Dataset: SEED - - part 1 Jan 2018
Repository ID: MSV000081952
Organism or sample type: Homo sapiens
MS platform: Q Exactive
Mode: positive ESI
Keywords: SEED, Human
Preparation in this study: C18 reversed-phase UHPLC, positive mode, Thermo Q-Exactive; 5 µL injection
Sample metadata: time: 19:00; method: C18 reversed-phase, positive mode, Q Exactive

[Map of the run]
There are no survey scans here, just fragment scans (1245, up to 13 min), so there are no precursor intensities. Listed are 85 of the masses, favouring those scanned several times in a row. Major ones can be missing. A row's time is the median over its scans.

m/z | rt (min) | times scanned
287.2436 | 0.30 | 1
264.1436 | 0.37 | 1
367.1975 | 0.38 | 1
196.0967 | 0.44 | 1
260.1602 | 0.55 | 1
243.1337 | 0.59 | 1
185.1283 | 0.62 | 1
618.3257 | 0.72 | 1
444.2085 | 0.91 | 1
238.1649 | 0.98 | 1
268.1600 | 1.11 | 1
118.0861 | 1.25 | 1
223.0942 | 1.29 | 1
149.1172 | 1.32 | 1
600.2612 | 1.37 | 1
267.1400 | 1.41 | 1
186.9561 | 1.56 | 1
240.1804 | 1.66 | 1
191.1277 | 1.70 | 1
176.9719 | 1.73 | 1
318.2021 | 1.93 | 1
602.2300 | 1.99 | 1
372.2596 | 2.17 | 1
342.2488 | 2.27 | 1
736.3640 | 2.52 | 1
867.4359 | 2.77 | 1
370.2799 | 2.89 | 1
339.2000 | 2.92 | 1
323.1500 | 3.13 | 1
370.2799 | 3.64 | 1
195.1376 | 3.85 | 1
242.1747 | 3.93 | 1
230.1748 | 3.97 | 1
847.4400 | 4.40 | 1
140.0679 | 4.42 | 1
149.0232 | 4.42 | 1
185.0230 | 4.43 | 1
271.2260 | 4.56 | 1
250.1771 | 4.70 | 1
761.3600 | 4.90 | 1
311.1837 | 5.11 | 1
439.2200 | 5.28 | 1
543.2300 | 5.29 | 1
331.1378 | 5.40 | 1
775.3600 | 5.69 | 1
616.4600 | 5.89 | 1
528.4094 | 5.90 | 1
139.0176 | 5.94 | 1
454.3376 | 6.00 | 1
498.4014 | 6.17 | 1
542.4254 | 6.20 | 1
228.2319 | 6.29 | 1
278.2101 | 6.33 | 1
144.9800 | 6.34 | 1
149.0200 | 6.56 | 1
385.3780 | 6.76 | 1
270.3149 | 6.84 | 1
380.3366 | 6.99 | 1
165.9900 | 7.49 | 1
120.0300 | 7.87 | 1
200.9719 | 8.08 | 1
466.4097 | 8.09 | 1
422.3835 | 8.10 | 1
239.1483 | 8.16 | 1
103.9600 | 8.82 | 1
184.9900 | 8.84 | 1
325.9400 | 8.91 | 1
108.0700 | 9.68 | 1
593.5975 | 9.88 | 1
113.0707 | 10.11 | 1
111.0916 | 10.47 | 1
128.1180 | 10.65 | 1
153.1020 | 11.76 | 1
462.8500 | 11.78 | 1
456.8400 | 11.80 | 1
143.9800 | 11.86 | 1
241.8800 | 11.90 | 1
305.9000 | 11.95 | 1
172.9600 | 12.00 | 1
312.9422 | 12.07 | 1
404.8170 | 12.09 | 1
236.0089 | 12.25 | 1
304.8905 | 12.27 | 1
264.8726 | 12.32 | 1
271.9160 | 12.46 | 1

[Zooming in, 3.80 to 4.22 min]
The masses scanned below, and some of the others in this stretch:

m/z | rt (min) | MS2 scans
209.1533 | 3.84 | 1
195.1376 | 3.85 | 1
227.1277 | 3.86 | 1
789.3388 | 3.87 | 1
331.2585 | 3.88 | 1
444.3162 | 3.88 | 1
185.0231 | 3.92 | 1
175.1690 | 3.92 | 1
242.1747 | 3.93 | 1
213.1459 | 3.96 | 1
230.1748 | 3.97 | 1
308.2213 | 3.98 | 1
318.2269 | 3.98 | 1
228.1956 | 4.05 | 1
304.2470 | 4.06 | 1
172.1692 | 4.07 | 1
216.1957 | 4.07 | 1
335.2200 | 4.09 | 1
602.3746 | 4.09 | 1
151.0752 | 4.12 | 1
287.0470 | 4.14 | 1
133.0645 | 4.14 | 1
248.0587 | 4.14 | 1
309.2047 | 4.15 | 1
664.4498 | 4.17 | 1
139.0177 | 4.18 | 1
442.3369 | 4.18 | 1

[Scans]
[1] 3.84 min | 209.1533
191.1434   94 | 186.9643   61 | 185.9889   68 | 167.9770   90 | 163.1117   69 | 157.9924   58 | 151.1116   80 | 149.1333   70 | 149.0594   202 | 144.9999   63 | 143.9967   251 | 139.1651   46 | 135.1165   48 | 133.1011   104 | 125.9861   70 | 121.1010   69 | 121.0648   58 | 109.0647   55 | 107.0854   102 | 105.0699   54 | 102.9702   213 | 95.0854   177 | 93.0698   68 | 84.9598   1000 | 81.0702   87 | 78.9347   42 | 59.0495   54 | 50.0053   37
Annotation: The ion is C13H21O2+. Much of the strong signal is not assigned to this ion.

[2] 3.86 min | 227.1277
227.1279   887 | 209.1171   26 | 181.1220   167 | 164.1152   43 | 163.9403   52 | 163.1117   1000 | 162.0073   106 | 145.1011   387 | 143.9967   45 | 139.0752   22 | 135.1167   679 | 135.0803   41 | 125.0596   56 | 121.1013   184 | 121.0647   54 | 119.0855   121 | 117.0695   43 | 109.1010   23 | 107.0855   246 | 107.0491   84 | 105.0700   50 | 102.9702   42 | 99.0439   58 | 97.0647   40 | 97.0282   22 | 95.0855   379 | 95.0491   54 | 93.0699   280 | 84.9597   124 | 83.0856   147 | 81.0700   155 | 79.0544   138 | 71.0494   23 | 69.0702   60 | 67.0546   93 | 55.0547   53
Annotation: The ion is C12H19O4+.
Peak assignments:
- 55.0547 C4H7+
- 67.0546 C5H7+
- 69.0702 C5H9+
- 79.0544 C6H7+
- 81.0700 C6H9+
- 83.0856 C6H11+
- 93.0699 C7H9+
- 95.0491 C6H7O+
- 95.0855 C7H11+
- 99.0439 C5H7O2+
- 105.0700 C8H9+
- 107.0491 C7H7O+
- 107.0855 C8H11+
- 117.0695 C9H9+
- 119.0855 C9H11+
- 121.0647 C8H9O+
- 121.1013 C9H13+
- 125.0596 C7H9O2+
- 135.0803 C9H11O+ loss of C3H8O3
- 135.1167 C10H15+ loss of C2H4O4
- 145.1011 C11H13+
- 163.1117 C11H15O+ loss of CH2O2 + H2O
- 181.1220 C11H17O2+ loss of CH2O2
- 227.1279 precursor

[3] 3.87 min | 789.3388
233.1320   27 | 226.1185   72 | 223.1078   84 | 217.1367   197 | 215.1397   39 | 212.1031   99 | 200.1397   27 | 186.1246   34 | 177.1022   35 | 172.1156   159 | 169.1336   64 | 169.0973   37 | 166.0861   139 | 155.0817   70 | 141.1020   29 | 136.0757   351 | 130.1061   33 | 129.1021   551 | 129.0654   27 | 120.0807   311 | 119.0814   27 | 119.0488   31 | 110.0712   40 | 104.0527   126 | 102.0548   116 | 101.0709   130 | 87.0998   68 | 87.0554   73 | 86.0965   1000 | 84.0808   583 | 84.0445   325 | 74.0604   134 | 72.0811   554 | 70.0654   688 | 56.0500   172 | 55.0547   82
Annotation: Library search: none. No confident formula. Fragments with one fitting formula: 169.1336 C9H17N2O+, 155.0817 C7H11N2O2+, 136.0757 C8H10NO+, 129.1021 C6H13N2O+, 120.0807 C8H10N+, 102.0548 C4H8NO2+, 101.0709 C4H9N2O+, 87.0554 C3H7N2O+, 86.0965 C5H12N+, 84.0808 C5H10N+, 84.0445 C4H6NO+, 74.0604 C3H8NO+, 72.0811 C4H10N+, 70.0654 C4H8N+, 56.0500 C3H6N+, 55.0547 C4H7+. Often a marker: 136.0757 (tyrosine immonium), 120.0807 (phenylalanine immonium), 86.0965 (leucine or isoleucine immonium); isomers are possible.

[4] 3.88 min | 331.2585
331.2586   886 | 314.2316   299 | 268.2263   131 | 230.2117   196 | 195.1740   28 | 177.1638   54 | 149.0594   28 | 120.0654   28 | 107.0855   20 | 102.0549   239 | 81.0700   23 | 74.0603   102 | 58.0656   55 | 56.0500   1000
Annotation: Likely formula C17H34N2O4 ([M+H]+, ion C17H35N2O4+). Class: Carboxylic acids and derivatives.
Peak assignments:
- 56.0500 C3H6N+
- 58.0656 C3H8N+
- 74.0603 C3H8NO+
- 102.0549 C4H8NO2+
- 177.1638 C13H21+
- 230.2117 C13H28NO2+
- 268.2263 C16H30NO2+ loss of CH5NO2
- 314.2316 C17H32NO4+ loss of NH3
- 331.2586 precursor

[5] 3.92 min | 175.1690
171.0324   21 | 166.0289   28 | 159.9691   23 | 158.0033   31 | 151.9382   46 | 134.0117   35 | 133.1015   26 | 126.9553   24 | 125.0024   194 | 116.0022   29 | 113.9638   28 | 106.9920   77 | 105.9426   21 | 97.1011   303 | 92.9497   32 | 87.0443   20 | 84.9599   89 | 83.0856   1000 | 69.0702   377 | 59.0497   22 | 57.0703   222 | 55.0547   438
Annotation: Likely formula C10H22O2 ([M+H]+, ion C10H23O2+). Class: Fatty Acyls.
Structure candidates for C10H22O2 [M+H]+, most likely first:
- 1,10-Decanediol, OCCCCCCCCCCO (0.07)
- 3,7-dimethyloctane-1,7-diol, CC(CCO)CCCC(C)(C)O (0.04)
- other (0.89)
Peak assignments:
- 55.0547 C4H7+
- 57.0703 C4H9+
- 69.0702 C5H9+
- 83.0856 C6H11+
- 97.1011 C7H13+

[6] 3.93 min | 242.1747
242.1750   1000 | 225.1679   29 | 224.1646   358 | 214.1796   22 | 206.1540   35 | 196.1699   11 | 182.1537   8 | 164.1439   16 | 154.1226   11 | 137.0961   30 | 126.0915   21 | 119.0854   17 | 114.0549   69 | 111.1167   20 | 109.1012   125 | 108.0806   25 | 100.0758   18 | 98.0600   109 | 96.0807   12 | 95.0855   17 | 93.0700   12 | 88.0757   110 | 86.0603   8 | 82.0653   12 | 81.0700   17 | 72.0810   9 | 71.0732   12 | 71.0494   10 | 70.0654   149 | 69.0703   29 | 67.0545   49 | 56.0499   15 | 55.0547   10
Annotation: The ion is C13H24NO3+.
Peak assignments:
- 56.0499 C3H6N+
- 67.0545 C5H7+
- 69.0703 C5H9+
- 70.0654 C4H8N+
- 81.0700 C6H9+
- 88.0757 C4H10NO+
- 95.0855 C7H11+
- 98.0600 C5H8NO+
- 100.0758 C5H10NO+
- 108.0806 C7H10N+
- 109.1012 C8H13+
- 111.1167 C8H15+
- 114.0549 C5H8NO2+
- 119.0854 C9H11+
- 126.0915 C7H12NO+
- 137.0961 C9H13O+
- 164.1439 C11H18N+ loss of C2H6O3
- 206.1540 C13H20NO+ loss of 2 H2O
- 214.1796 C12H24NO2+ loss of CO
- 224.1646 C13H22NO2+ loss of H2O
- 242.1750 precursor

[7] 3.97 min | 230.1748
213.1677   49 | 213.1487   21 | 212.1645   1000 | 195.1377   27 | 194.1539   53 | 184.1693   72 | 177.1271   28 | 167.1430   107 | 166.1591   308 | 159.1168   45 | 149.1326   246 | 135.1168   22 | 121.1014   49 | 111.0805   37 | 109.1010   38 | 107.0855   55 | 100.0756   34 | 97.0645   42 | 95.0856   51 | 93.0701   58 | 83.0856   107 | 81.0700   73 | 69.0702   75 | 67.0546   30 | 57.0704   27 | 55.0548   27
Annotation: Likely formula C12H23NO3 ([M+H]+, ion C12H24NO3+).
Structure candidates for C12H23NO3 [M+H]+, most likely first:
- 12-amino-12-oxododecanoic acid, NC(=O)CCCCCCCCCCC(=O)O (in silico) (0.21)
- other (0.79)
Peak assignments:
- 69.0702 C5H9+
- 81.0700 C6H9+
- 83.0856 C6H11+
- 93.0701 C7H9+
- 95.0856 C7H11+
- 97.0645 C6H9O+
- 107.0855 C8H11+
- 121.1014 C9H13+
- 149.1326 C11H17+
- 159.1168 C12H15+
- 166.1591 C11H20N+ loss of CH2O2 + H2O
- 167.1430 C11H19O+ loss of CH5NO2
- 184.1693 C11H22NO+ loss of CH2O2
- 194.1539 C12H20NO+ loss of 2 H2O
- 212.1645 C12H22NO2+ loss of H2O

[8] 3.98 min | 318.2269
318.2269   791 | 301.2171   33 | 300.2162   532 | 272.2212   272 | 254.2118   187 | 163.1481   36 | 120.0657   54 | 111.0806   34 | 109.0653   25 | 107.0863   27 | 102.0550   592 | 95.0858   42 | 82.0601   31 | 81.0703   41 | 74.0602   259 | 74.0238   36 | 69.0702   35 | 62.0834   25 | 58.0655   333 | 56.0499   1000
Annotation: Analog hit: 3-hydroxylauroyl L-2-aminoadipic acid | CCCCCCCCCC(O)CC(=O)NC(CCCC(=O)O)C(=O)O | [M+H]+ | delta -42.0106 | -C2H2O. Likely C16H31NO5, observed as [M+H]+. The formula is firmer than the structure.
Peak assignments:
- 56.0499 C3H6N+
- 69.0702 C5H9+
- 74.0602 C3H8NO+
- 81.0703 C6H9+
- 95.0858 C7H11+
- 102.0550 C4H8NO2+
- 107.0863 C8H11+
- 111.0806 C7H11O+
- 120.0657 C4H10NO3+
- 163.1481 C12H19+
- 254.2118 C15H28NO2+ loss of CH2O2 + H2O
- 272.2212 C15H30NO3+ loss of CH2O2
- 300.2162 C16H30NO4+ loss of H2O
- 318.2269 precursor

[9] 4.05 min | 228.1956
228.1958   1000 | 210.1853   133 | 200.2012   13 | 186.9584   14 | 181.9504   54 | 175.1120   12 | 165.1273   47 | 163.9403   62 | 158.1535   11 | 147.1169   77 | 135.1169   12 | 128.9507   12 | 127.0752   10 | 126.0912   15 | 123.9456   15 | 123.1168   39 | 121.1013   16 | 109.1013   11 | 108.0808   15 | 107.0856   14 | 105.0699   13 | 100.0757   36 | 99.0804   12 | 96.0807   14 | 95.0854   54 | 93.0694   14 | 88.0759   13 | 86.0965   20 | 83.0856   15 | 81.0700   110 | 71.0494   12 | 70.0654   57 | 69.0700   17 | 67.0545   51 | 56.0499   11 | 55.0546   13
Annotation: The ion is C13H26NO2+.
Peak assignments:
- 55.0546 C4H7+
- 56.0499 C3H6N+
- 67.0545 C5H7+
- 69.0700 C5H9+
- 70.0654 C4H8N+
- 71.0494 C4H7O+
- 81.0700 C6H9+
- 83.0856 C6H11+
- 86.0965 C5H12N+
- 88.0759 C4H10NO+
- 93.0694 C7H9+
- 95.0854 C7H11+
- 96.0807 C6H10N+
- 99.0804 C6H11O+
- 100.0757 C5H10NO+
- 105.0699 C8H9+
- 107.0856 C8H11+
- 108.0808 C7H10N+
- 109.1013 C8H13+
- 121.1013 C9H13+
- 123.1168 C9H15+
- 126.0912 C7H12NO+
- 127.0752 C7H11O2+
- 135.1169 C10H15+
- 147.1169 C11H15+
- 158.1535 C9H20NO+ loss of C4H6O
- 165.1273 C11H17O+
- 200.2012 C12H26NO+ loss of CO
- 210.1853 C13H24NO+ loss of H2O
- 228.1958 precursor

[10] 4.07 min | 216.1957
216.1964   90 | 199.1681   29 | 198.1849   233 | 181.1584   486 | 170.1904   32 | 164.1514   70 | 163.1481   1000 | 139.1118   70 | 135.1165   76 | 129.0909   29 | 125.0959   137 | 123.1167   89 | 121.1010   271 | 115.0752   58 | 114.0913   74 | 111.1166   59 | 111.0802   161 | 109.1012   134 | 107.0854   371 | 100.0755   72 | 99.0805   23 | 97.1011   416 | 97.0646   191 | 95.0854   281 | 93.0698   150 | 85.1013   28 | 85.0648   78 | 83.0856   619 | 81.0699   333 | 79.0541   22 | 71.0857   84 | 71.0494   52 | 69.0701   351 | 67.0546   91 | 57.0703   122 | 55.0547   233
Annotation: The ion is C12H26NO2+. Class: Fatty Acyls.
Peak assignments:
- 55.0547 C4H7+
- 57.0703 C4H9+
- 67.0546 C5H7+
- 69.0701 C5H9+
- 71.0494 C4H7O+
- 71.0857 C5H11+
- 81.0699 C6H9+
- 83.0856 C6H11+
- 85.0648 C5H9O+
- 93.0698 C7H9+
- 95.0854 C7H11+
- 97.0646 C6H9O+
- 97.1011 C7H13+
- 100.0755 C5H10NO+
- 107.0854 C8H11+
- 109.1012 C8H13+
- 111.0802 C7H11O+
- 111.1166 C8H15+
- 114.0913 C6H12NO+
- 115.0752 C6H11O2+
- 121.1010 C9H13+
- 123.1167 C9H15+
- 135.1165 C10H15+
- 139.1118 C9H15O+
- 163.1481 C12H19+ loss of 2 H2O + NH3
- 181.1584 C12H21O+ loss of H2O + NH3
- 198.1849 C12H24NO+ loss of H2O
- 216.1964 precursor

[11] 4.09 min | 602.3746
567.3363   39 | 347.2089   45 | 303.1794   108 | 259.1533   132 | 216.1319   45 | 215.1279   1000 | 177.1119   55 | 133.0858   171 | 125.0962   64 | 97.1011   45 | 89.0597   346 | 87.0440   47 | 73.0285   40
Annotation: Likely formula C27H52O13 ([M+NH4]+, ion C27H56NO13+).
Structure candidates for C27H52O13 [M+NH4]+, most likely first:
- O=C(O)CCCCCCCC(=O)OCCOCCOCCOCCOCCOCCOCCOCCOCCO (in silico) (0.15)
- O=C(CCCCCCCC(=O)OCCOCCOCCOCCOCCO)OCCOCCOCCOCCO (in silico) (0.07)
- other (0.78)
Peak assignments:
- 87.0440 C4H7O2+
- 89.0597 C4H9O2+
- 97.1011 C7H13+
- 125.0962 C8H13O+
- 133.0858 C6H13O3+
- 177.1119 C8H17O4+
- 215.1279 C11H19O4+
- 259.1533 C13H23O5+
- 303.1794 C15H27O6+

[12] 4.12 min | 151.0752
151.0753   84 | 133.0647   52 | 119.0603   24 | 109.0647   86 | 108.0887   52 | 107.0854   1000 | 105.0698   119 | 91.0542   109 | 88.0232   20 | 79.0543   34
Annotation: Likely formula C9H10O2 ([M+H]+, ion C9H11O2+). Class: Benzene and substituted derivatives.
Structure candidates for C9H10O2 [M+H]+, most likely first:
- 3,4-Dimethylbenzoic acid, Cc1ccc(C(=O)O)cc1C (0.23)
- Hydrocinnamic acid, O=C(O)CCc1ccccc1 (0.09)
- 3,5-dimethylbenzoic acid, Cc1cc(C)cc(C(=O)O)c1 (0.08)
- 2,3-dimethylbenzoic acid, Cc1cccc(C(=O)O)c1C (0.07)
- 2,4-dimethylbenzoic acid, Cc1ccc(C(=O)O)c(C)c1 (0.05)
- other (0.48)
Peak assignments:
- 91.0542 C7H7+ loss of C2H4O2
- 105.0698 C8H9+ loss of CH2O2
- 107.0854 C8H11+ loss of CO2
- 109.0647 C7H9O+ loss of C2H2O
- 133.0647 C9H9O+ loss of H2O
- 151.0753 precursor

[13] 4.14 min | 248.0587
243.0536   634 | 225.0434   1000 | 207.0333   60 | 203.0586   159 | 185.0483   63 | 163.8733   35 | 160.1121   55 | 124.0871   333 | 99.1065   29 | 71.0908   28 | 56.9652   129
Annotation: Reads as siloxane background ion.

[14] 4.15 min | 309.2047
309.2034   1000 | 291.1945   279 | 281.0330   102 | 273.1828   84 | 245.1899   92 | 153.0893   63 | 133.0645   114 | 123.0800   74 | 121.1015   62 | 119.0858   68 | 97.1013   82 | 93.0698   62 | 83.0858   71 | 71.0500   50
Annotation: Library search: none. No confident formula. Losses from the precursor: H2O to 291.1945, 2 H2O to 273.1828, CH2O2 + H2O to 245.1899. Fragments with one fitting formula: 121.1015 C9H13+, 119.0858 C9H11+, 97.1013 C7H13+, 93.0698 C7H9+, 83.0858 C6H11+.

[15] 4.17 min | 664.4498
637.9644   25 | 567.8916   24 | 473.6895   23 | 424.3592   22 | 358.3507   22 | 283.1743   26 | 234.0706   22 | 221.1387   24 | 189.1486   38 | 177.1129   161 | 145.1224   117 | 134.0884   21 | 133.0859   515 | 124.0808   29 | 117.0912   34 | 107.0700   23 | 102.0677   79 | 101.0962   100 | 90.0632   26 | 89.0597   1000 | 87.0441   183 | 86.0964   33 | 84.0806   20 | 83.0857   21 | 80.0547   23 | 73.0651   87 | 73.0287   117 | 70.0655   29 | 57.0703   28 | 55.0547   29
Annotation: Likely formula C30H62O14 ([M+NH4]+, ion C30H66NO14+). Class: Organooxygen compounds.
Structure candidates for C30H62O14 [M+NH4]+, most likely first:
- CCCCOCCOCCOCCOCCOCCOCCOCCOCCOCCOCCOCCOCCOCCO (in silico) (0.19)
- CC(C)COCCOCCOCCOCCOCCOCCOCCOCCOCCOCCOCCOCCOCCO (0.05)
- other (0.76)
Peak assignments:
- 73.0287 C3H5O2+
- 73.0651 C4H9O+
- 87.0441 C4H7O2+
- 89.0597 C4H9O2+
- 101.0962 C6H13O+
- 133.0859 C6H13O3+
- 145.1224 C8H17O2+
- 177.1129 C8H17O4+

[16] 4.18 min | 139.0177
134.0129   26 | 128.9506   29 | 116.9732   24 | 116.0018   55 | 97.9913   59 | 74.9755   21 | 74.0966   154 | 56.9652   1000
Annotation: Reads as inorganic or metal-containing ion.

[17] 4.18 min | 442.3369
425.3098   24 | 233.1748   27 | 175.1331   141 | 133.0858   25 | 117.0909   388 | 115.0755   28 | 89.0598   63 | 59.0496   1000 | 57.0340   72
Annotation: [M+NH4]+ of C21H44O8, probably PPG (7), CC(O)COC(C)COC(C)COC(C)COC(C)COC(C)COC(C)CO. Class: Organooxygen compounds.
Structure candidates for C21H44O8 [M+NH4]+, most likely first:
- PPG (7), CC(O)COC(C)COC(C)COC(C)COC(C)COC(C)COC(C)CO (0.86)
- CC(O)COCC(C)OCC(C)OCC(C)OCC(C)OCC(C)OCC(C)O (0.03)
- other (0.11)
Peak assignments:
- 57.0340 C3H5O+
- 59.0496 C3H7O+
- 89.0598 C4H9O2+ from *COC(C)CO
- 117.0909 C6H13O2+
- 175.1331 C9H19O3+

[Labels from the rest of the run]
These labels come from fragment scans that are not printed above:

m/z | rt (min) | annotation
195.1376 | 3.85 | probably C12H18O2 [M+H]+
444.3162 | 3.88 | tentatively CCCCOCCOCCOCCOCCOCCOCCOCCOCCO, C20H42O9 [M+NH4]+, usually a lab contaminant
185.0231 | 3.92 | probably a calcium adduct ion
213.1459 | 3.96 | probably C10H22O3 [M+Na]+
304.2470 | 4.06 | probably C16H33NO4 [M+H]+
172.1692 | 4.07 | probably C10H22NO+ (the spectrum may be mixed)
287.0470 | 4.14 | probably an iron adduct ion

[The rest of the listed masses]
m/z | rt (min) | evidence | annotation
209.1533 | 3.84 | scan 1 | probably C13H21O2+ (the spectrum may be mixed)
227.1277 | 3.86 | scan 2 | C12H19O4+
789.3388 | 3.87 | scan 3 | no label
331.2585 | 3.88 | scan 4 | probably C17H34N2O4 [M+H]+
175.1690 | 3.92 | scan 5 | probably C10H22O2 [M+H]+
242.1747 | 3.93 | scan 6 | C13H24NO3+
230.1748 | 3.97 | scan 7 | probably C12H23NO3 [M+H]+
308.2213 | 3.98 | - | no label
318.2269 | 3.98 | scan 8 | probably C16H31NO5 [M+H]+
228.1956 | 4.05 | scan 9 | C13H26NO2+
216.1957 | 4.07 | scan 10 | C12H26NO2+
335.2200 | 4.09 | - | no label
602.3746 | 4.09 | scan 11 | probably C27H52O13 [M+NH4]+
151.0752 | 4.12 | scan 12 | probably C9H10O2 [M+H]+
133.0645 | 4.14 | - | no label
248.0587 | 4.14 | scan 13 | probably a siloxane background ion
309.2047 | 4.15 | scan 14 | no label
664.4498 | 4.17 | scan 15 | probably C30H62O14 [M+NH4]+
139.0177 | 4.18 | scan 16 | probably an inorganic or metal-containing ion
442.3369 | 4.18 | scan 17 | likely PPG (7), C21H44O8 [M+NH4]+, usually a lab contaminant